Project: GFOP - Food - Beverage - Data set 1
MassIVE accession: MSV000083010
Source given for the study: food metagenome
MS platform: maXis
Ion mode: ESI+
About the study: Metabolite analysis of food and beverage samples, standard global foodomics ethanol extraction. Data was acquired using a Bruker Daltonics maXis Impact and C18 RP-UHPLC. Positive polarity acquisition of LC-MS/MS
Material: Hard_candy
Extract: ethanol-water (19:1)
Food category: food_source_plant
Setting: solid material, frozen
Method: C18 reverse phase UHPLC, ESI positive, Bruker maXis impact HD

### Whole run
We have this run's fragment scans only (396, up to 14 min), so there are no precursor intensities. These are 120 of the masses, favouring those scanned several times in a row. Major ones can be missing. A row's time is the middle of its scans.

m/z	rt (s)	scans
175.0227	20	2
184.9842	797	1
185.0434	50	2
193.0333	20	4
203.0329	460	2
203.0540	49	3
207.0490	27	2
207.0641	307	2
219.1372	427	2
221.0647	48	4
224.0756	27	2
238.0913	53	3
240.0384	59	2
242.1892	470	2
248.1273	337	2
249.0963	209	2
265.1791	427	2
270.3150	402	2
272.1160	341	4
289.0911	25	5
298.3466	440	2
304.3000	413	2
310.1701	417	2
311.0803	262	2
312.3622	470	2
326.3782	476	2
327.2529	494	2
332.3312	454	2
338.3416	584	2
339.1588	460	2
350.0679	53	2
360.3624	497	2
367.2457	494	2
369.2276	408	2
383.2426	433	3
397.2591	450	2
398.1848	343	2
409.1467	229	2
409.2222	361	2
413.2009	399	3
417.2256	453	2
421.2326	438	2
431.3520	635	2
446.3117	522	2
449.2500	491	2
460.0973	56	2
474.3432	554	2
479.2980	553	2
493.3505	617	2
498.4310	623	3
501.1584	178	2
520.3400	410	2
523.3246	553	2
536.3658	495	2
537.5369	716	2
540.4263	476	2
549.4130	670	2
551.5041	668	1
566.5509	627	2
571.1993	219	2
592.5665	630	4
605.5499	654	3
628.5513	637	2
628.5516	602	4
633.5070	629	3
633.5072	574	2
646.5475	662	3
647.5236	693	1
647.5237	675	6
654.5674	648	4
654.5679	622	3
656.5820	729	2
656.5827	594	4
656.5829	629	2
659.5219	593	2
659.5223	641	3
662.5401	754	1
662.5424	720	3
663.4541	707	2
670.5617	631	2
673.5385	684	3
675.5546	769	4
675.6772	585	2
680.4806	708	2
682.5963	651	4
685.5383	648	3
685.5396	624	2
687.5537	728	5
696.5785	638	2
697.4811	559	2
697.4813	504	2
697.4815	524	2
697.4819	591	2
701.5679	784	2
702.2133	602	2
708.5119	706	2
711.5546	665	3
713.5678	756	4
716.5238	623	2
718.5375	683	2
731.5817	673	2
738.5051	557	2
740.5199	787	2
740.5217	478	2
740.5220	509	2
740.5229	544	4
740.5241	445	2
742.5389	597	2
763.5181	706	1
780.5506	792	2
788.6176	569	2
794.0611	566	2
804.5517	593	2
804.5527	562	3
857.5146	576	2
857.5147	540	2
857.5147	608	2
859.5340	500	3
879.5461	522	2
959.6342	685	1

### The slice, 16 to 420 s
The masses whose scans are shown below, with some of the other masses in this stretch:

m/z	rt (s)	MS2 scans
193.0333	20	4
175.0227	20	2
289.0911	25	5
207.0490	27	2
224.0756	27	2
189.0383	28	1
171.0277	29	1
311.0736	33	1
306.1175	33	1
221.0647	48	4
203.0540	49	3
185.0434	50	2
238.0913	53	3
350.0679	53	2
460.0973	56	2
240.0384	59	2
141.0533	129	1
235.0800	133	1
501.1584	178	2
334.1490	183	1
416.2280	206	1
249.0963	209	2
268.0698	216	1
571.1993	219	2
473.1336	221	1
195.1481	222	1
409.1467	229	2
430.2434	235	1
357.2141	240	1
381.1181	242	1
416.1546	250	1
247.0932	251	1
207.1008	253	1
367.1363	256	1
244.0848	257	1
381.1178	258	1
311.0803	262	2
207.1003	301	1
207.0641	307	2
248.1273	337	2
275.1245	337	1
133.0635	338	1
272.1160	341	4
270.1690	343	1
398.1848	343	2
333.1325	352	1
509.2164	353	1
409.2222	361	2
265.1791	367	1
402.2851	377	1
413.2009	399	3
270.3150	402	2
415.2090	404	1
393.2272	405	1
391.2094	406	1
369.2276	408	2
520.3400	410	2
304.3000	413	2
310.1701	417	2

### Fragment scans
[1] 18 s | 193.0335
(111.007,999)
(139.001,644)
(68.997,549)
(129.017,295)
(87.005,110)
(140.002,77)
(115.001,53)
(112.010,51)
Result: Level 2: Citric acid | C6H8O7 | [M+H]+ | O=C(O)CC(O)(CC(=O)O)C(=O)O. Compound class: Carboxylic acids and derivatives.
Peak assignments:
m/z 129.017 C5H5O4+ loss of CH2O2 + H2O
m/z 115.001 C4H3O4+ loss of C2H6O3
m/z 111.007 C5H3O3+
m/z 68.997 C3HO2+

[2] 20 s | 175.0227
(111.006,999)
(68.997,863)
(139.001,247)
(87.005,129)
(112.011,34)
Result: Comes out with scan 1, and together they fit one molecule, C6H8O7, as [M+H]+ there and [M+H-H2O]+ here. That would make the ion C6H7O6+.
Peak assignments:
m/z 111.006 C5H3O3+ loss of CH2O2 + H2O
m/z 68.997 C3HO2+

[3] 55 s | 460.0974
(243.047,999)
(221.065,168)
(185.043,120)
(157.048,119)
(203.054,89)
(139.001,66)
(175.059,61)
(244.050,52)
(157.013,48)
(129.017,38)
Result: Not annotated.

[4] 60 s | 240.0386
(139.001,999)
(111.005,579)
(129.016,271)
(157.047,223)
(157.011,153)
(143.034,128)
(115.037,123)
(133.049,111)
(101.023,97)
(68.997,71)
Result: By mass alone: 101.023 C4H5O3+.

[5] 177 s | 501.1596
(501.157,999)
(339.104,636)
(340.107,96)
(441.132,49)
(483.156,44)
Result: Best ion formula, uncertain: C22H29O13+. This ion alone may not settle the call. (p = 0.68).
Peak assignments:
m/z 501.157 C22H29O13+ (precursor)
m/z 441.132 C20H25O11+ loss of C2H4O2
m/z 339.104 C16H19O8+

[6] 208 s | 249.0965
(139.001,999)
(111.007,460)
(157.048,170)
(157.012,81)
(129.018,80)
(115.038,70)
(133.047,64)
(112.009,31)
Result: Likely formula C10H16O7 ([M+H]+, ion C10H17O7+). Much of the strong signal is not assigned to this ion.

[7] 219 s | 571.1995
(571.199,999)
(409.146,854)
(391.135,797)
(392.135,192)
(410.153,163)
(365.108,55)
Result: Best ion formula, uncertain: C24H36NaO14+. This ion alone may not settle the call. (p = 0.60).
Peak assignments:
m/z 571.199 C24H36NaO14+ (precursor)
m/z 391.135 C18H24NaO8+

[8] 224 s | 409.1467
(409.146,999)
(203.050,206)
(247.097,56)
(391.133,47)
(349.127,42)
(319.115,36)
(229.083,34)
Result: Best ion formula, uncertain: C18H26NaO9+. This ion alone may not settle the call. (p = 0.60).
Peak assignments:
m/z 409.146 C18H26NaO9+ (precursor)
m/z 391.133 C18H24NaO8+ loss of H2O
m/z 349.127 C18H21O7+
m/z 319.115 C17H19O6+
m/z 203.050 C6H12NaO6+

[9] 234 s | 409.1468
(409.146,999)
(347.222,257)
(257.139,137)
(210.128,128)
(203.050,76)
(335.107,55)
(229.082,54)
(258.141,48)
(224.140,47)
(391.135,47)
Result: Mass differences fit C6H12O6 to 229.082.

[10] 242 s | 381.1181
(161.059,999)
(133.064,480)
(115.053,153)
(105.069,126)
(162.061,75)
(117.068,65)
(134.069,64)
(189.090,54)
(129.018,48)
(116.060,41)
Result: Likely formula C18H22O10 ([M+H-H2O]+, ion C18H21O9+). (p = 0.87). Likely class: Cinnamic acids and derivatives. A better scan would help confirm this.
Peak assignments:
m/z 189.090 C12H13O2+
m/z 161.059 C10H9O2+
m/z 133.064 C9H9O+
m/z 129.018 C5H5O4+
m/z 117.068 C9H9+
m/z 115.053 C9H7+
m/z 105.069 C8H9+
Possible structures for C18H22O10 [M+H-H2O]+ (probability):
COc1cc(C=CC(=O)OC2C(O)OC(COC(C)=O)C(O)C2O)ccc1O (in silico) 0.12
COc1cc(C=CC(=O)OC2C(O)OC(CO)C(O)C2OC(C)=O)ccc1O 0.04
something else 0.84

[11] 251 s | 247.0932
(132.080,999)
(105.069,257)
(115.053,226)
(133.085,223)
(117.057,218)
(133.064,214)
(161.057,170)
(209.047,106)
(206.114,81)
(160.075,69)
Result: Ion formula C12H16NaO4+; adduct and structure open. This ion alone may not settle the call. Much of the strong signal is not assigned to this ion.

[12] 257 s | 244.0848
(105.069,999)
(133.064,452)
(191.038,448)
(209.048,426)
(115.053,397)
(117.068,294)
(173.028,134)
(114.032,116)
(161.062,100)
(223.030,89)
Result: By mass alone: 115.053 C9H7+, 105.069 C8H9+.

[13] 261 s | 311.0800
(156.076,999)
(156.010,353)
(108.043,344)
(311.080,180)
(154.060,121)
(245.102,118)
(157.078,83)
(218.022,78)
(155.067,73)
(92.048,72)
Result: [M+H]+ of C12H14N4O4S, probably Sulfadimethoxine, COc1cc(NS(=O)(=O)c2ccc(N)cc2)nc(OC)n1. (p = 0.79). Likely class: Benzene and substituted derivatives.
Peak assignments:
m/z 311.080 C12H15N4O4S+ (precursor)
m/z 245.102 C12H13N4O2+ loss of H2O2S
m/z 218.022 C6H8N3O4S+ (piece *S(=O)(=O)Nc1cc(OC)nc(OC)n1)
m/z 156.076 C6H10N3O2+ (piece *Nc1cc(OC)nc(OC)n1)
m/z 156.010 C6H6NO2S+ (piece *S(=O)(=O)c1ccc(N)cc1)
m/z 154.060 C6H8N3O2+ (piece *Nc1cc(OC)nc(OC)n1)
m/z 108.043 C6H6NO+
m/z 92.048 C6H6N+ (piece *c1ccc(N)cc1)
Possible structures for C12H14N4O4S [M+H]+ (probability):
Sulfadimethoxine, COc1cc(NS(=O)(=O)c2ccc(N)cc2)nc(OC)n1 0.79
sulphamoprine, COc1cc(OC)nc(NS(=O)(=O)c2ccc(N)cc2)n1 0.09
Sulfadoxine, COc1ncnc(NS(=O)(=O)c2ccc(N)cc2)c1OC 0.05
something else 0.07

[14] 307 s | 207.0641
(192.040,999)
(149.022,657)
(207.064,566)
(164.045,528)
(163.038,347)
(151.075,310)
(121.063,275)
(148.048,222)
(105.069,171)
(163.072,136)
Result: Neutral formula C11H10O4 ([M+H]+); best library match Citropten, SMILES COc1cc(OC)c2ccc(=O)oc2c1. Class: Coumarins and derivatives.
Peak assignments:
m/z 207.064 C11H11O4+ (precursor)
m/z 192.040 C10H8O4+•
m/z 164.045 C9H8O3+•
m/z 163.038 C9H7O3+ loss of C2H4O
m/z 149.022 C8H5O3+ loss of C3H6O
m/z 121.063 C8H9O+ loss of C3H2O3
m/z 105.069 C8H9+

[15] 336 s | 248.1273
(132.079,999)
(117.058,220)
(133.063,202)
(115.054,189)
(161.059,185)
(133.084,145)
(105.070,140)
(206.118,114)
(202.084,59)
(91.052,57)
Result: Likely formula C14H17NO3 ([M+H]+, ion C14H18NO3+). (p = 0.93).
Peak assignments:
m/z 202.084 C12H12NO2+ loss of C2H6O
m/z 161.059 C10H9O2+ loss of C4H9NO
m/z 133.063 C9H9O+
m/z 132.079 C9H10N+
m/z 115.054 C9H7+
m/z 105.070 C8H9+
m/z 91.052 C7H7+

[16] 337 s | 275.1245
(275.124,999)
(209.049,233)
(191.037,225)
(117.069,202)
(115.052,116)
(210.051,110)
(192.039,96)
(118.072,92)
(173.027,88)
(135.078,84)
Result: By mass alone: 117.069 C9H9+.

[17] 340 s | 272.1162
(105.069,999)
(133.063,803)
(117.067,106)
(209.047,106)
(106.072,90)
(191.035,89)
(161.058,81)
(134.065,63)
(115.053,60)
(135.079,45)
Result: Tentative formulas, best first: C12H19ClN3O2+ 0.19. By mass alone: 105.069 C8H9+.

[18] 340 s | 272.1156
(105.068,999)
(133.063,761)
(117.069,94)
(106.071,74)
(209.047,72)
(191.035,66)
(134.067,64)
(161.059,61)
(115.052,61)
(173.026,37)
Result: Tentative formulas, best first: C12H19ClN3O2+ 0.19. By mass alone: 117.069 C9H9+.

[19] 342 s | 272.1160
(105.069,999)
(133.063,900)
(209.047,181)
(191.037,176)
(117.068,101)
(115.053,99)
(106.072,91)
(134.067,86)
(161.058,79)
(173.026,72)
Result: By mass alone: 117.068 C9H9+, 115.053 C9H7+, 105.069 C8H9+.

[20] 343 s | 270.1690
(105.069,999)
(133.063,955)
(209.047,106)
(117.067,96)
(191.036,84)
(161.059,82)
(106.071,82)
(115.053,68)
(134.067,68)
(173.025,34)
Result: Best ion formula, uncertain: C14H24NO4+. (p = 0.83).
Peak assignments:
m/z 133.063 C9H9O+
m/z 115.053 C9H7+
m/z 105.069 C8H9+

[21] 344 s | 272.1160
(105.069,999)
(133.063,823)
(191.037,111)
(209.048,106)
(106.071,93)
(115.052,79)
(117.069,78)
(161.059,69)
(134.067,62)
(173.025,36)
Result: Tentative formulas, best first: C9H22NO6S+ 0.13. By mass alone: 117.069 C9H9+, 105.069 C8H9+.

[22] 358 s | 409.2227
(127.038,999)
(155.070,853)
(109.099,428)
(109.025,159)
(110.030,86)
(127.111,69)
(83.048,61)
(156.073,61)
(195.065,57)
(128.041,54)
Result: By mass alone: 155.070 C8H11O3+, 127.111 C8H15O+.

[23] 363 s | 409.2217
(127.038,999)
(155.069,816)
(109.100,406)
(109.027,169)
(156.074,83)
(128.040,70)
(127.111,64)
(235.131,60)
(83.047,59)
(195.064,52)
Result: By mass alone: 127.111 C8H15O+, 109.100 C8H13+.

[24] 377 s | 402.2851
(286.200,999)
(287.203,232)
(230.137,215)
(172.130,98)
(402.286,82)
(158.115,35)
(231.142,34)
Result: Tentatively butyl 3-[bis(3-butoxy-3-oxopropyl)amino]propanoate, CCCCOC(=O)CCN(CCC(=O)OCCCC)CCC(=O)OCCCC (C21H39NO6, [M+H]+). (p = 0.54).
Peak assignments:
m/z 402.286 C21H40NO6+ (precursor)
m/z 286.200 C15H28NO4+
m/z 230.137 C11H20NO4+
Possible structures for C21H39NO6 [M+H]+ (probability):
butyl 3-[bis(3-butoxy-3-oxopropyl)amino]propanoate, CCCCOC(=O)CCN(CCC(=O)OCCCC)CCC(=O)OCCCC 0.54
CC(C)COC(=O)CCN(CCC(=O)OCC(C)C)CCC(=O)OCC(C)C 0.09
something else 0.37

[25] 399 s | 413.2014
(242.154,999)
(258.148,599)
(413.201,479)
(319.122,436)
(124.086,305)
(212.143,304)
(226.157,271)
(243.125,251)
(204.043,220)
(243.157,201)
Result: Unknown.

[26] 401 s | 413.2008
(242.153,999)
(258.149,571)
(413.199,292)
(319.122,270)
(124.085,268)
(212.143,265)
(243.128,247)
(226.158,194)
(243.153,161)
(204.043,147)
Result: Unknown.

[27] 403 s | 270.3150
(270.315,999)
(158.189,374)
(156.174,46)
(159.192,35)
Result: [M]+ of C18H40N, probably Dimethyldioctylammonium, CCCCCCCC[N+](C)(C)CCCCCCCC. (p = 0.83). Likely class: Organonitrogen compounds.
Peak assignments:
m/z 270.315 C18H40N+ (precursor)
m/z 158.189 C10H24N+
m/z 156.174 C10H22N+
Possible structures for C18H40N [M]+ (probability):
Dimethyldioctylammonium, CCCCCCCC[N+](C)(C)CCCCCCCC 0.83
something else 0.17

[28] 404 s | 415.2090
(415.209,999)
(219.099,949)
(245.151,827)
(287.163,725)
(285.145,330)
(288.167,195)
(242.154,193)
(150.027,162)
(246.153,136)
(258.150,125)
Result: Best ion formula, uncertain: C24H31O6+. A better scan would help confirm this. (p = 0.64).
Peak assignments:
m/z 287.163 C18H23O3+
m/z 285.145 C18H21O3+
m/z 245.151 C16H21O2+
m/z 219.099 C13H15O3+

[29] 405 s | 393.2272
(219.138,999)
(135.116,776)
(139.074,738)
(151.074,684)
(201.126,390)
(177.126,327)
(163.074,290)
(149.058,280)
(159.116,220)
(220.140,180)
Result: Best ion formula, uncertain: C22H33O6+. (p = 0.57).
Peak assignments:
m/z 201.126 C14H17O+
m/z 177.126 C12H17O+
m/z 163.074 C10H11O2+
m/z 159.116 C12H15+
m/z 151.074 C9H11O2+
m/z 149.058 C9H9O2+
m/z 139.074 C8H11O2+
m/z 135.116 C10H15+
Possible structures (probability):
Preleosibirone A, (rel)-, CC(=O)OC1CCC2(C)C(C(O)C(=O)C(C)C23CCC2(C=COC2)O3)C1(C)C as [M+H]+ 0.21
Forskolin, C=CC1(C)CC(=O)C2(O)C(C)(O1)C(OC(C)=O)C(O)C1C(C)(C)CCC(O)C12C as [M+H-H2O]+ 0.04
something else 0.75

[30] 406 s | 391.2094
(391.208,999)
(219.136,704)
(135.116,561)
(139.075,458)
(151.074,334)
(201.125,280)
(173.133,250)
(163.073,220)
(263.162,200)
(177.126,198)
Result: By mass alone: 135.116 C10H15+.

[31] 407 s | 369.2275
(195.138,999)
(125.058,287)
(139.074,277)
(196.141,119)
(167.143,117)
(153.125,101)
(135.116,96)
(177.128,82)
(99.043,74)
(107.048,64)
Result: By mass alone: 167.143 C11H19O+, 135.116 C10H15+.

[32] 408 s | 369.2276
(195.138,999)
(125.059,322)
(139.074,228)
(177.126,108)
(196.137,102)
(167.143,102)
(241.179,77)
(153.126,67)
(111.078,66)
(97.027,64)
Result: By mass alone: 125.059 C7H9O2+.

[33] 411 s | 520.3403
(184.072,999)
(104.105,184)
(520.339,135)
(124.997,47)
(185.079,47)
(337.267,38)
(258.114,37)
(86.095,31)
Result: Lipid: LPC 18:2 (C26H50NO7P, [M+H]+).
Peak assignments:
m/z 520.339 C26H51NO7P+ (precursor)
m/z 184.072 C5H15NO4P+
m/z 104.105 C5H14NO+

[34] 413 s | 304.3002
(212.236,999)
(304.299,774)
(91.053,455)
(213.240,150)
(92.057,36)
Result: [M]+ of C21H38N: Benzododecinium, CCCCCCCCCCCC[N+](C)(C)Cc1ccccc1, or an isomer much like it. (p = 0.97). Likely class: Benzene and substituted derivatives.
Peak assignments:
m/z 304.299 C21H38N+ (precursor)
m/z 212.236 C14H30N+ loss of C7H8
m/z 91.053 C7H7+

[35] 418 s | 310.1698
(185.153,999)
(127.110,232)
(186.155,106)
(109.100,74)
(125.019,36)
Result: Tentative formulas, best first: C13H28NO5S+ 0.15. By mass alone: 109.100 C8H13+.

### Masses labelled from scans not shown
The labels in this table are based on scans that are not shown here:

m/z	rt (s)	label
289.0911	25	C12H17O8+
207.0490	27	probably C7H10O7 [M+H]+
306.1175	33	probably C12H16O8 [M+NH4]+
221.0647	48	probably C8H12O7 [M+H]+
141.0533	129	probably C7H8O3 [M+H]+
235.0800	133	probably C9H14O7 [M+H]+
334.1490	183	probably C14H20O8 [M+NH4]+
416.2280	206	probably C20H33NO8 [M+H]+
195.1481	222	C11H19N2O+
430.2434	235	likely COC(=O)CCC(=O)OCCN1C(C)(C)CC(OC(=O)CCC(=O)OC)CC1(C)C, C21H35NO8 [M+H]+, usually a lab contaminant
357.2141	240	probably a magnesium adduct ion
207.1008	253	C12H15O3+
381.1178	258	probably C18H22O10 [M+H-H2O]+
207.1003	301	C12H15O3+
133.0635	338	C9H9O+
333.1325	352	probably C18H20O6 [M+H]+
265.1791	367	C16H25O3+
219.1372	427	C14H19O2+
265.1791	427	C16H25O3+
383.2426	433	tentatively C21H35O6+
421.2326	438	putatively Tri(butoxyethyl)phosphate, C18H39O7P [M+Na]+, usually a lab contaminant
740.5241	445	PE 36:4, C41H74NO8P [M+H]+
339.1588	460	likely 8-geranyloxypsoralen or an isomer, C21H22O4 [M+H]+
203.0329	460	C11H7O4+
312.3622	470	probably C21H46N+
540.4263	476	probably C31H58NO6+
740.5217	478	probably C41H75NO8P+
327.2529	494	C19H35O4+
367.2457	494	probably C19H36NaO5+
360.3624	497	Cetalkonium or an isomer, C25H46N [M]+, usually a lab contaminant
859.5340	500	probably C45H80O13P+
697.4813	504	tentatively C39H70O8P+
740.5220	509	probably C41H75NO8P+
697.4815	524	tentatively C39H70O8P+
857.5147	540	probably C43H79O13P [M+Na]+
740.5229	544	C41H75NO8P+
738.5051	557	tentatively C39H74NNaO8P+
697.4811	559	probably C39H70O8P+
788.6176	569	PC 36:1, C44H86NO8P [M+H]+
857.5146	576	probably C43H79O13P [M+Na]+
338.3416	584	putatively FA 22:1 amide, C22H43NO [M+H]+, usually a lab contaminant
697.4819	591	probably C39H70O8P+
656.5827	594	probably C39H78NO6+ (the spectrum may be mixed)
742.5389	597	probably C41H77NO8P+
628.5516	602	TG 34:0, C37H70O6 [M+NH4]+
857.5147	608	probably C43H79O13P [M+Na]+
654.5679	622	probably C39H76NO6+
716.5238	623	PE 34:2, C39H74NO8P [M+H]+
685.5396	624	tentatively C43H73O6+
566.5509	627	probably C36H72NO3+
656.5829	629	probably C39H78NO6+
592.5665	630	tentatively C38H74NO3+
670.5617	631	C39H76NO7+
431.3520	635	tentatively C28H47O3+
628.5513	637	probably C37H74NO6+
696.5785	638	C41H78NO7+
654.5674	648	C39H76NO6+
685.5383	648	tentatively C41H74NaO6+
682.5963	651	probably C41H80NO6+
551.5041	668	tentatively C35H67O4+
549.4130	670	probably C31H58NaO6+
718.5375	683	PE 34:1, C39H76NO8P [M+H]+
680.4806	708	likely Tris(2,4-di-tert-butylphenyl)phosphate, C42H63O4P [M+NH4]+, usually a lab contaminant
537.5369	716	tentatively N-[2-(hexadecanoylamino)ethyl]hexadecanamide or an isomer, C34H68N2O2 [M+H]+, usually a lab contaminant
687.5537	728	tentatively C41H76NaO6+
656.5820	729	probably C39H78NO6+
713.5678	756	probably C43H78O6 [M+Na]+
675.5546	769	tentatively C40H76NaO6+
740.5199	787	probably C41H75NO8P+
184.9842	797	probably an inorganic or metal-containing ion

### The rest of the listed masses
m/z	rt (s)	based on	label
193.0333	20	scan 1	putatively Citric acid, C6H8O7 [M+H]+
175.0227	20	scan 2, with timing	probably [M+H-H2O]+ of the molecule that gives 193.0333 (putatively Citric acid)
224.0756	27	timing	probably [M+NH4]+ of the molecule that gives 207.0490 (C7H10O7)
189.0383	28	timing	probably [M+H-H2O]+ of the molecule that gives 207.0490 (C7H10O7)
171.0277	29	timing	probably [M+H-2H2O]+ of the molecule that gives 207.0490 (C7H10O7)
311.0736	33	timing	probably [M+Na]+ of the molecule that gives 306.1175 (C12H16O8)
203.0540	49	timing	probably [M+H-H2O]+ of the molecule that gives 221.0647 (C8H12O7)
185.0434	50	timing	probably [M+H-2H2O]+ of the molecule that gives 221.0647 (C8H12O7)
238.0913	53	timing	probably [M+NH4]+ of the molecule that gives 221.0647 (C8H12O7)
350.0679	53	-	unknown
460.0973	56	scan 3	unknown
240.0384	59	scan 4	unknown
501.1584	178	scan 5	tentatively C22H29O13+
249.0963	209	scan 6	probably C10H16O7 [M+H]+ (the spectrum may be mixed)
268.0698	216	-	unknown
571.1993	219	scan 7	tentatively C24H36NaO14+
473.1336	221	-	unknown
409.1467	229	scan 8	tentatively C18H26NaO9+
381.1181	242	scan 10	probably C18H22O10 [M+H-H2O]+
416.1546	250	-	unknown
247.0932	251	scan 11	probably C12H16NaO4+ (the spectrum may be mixed)
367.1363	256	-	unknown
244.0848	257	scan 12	unknown
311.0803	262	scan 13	likely Sulfadimethoxine, C12H14N4O4S [M+H]+, often an added standard
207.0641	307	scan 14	putatively Citropten, C11H10O4 [M+H]+
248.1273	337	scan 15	probably C14H17NO3 [M+H]+
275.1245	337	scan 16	unknown
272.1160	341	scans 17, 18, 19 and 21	unknown
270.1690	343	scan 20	tentatively C14H24NO4+
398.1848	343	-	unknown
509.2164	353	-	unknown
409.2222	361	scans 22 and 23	unknown
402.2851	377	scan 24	tentatively butyl 3-[bis(3-butoxy-3-oxopropyl)amino]propanoate, C21H39NO6 [M+H]+, usually a lab contaminant
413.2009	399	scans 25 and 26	unknown
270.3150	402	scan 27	likely Dimethyldioctylammonium, C18H40N [M]+, usually a lab contaminant
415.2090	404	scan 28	tentatively C24H31O6+
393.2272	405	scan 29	tentatively C22H33O6+
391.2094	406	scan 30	unknown
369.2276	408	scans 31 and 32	unknown
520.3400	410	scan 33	LPC 18:2, C26H50NO7P [M+H]+
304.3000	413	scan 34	Benzododecinium or an isomer, C21H38N [M]+, usually a lab contaminant
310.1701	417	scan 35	unknown
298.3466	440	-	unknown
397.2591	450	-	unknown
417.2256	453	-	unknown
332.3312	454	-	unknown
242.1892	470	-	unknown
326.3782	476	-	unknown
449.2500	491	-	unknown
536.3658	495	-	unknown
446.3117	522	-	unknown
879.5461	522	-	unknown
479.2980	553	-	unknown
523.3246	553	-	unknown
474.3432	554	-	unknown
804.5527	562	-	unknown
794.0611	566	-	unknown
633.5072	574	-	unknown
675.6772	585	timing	probably [2M+H]+ of the molecule that gives 338.3416 (putatively FA 22:1 amide), usually a lab contaminant
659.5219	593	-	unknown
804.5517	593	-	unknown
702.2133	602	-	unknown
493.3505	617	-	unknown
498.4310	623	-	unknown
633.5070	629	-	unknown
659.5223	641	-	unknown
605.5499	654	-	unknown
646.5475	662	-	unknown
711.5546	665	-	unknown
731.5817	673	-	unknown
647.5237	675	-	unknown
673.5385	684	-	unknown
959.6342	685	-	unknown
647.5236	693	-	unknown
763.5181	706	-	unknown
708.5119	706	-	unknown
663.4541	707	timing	probably [M+H]+ of the molecule that gives 680.4806 (likely Tris(2,4-di-tert-butylphenyl)phosphate), usually a lab contaminant
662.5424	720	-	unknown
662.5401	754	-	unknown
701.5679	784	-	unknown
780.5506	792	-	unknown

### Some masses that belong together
- At 20 s, 2 masses probably come from one molecule, putatively Citric acid (C6H8O7): 193.0333 [M+H]+ and 175.0227 [M+H-H2O]+.
- At 27 s, 4 masses probably come from one molecule, C7H10O7: 207.0490 [M+H]+, 224.0756 [M+NH4]+, 189.0383 [M+H-H2O]+ and 171.0277 [M+H-2H2O]+.
- At 33 s, 2 masses probably come from one molecule, C12H16O8: 306.1175 [M+NH4]+ and 311.0736 [M+Na]+.
- At 48 s, 4 masses probably come from one molecule, C8H12O7: 221.0647 [M+H]+, 238.0913 [M+NH4]+, 203.0540 [M+H-H2O]+ and 185.0434 [M+H-2H2O]+.
- At 584 s, 2 masses probably come from one molecule, putatively FA 22:1 amide (C22H43NO), usually a lab contaminant: 338.3416 [M+H]+ and 675.6772 [2M+H]+.
- At 708 s, 2 masses probably come from one molecule, likely Tris(2,4-di-tert-butylphenyl)phosphate (C42H63O4P), usually a lab contaminant: 680.4806 [M+NH4]+ and 663.4541 [M+H]+.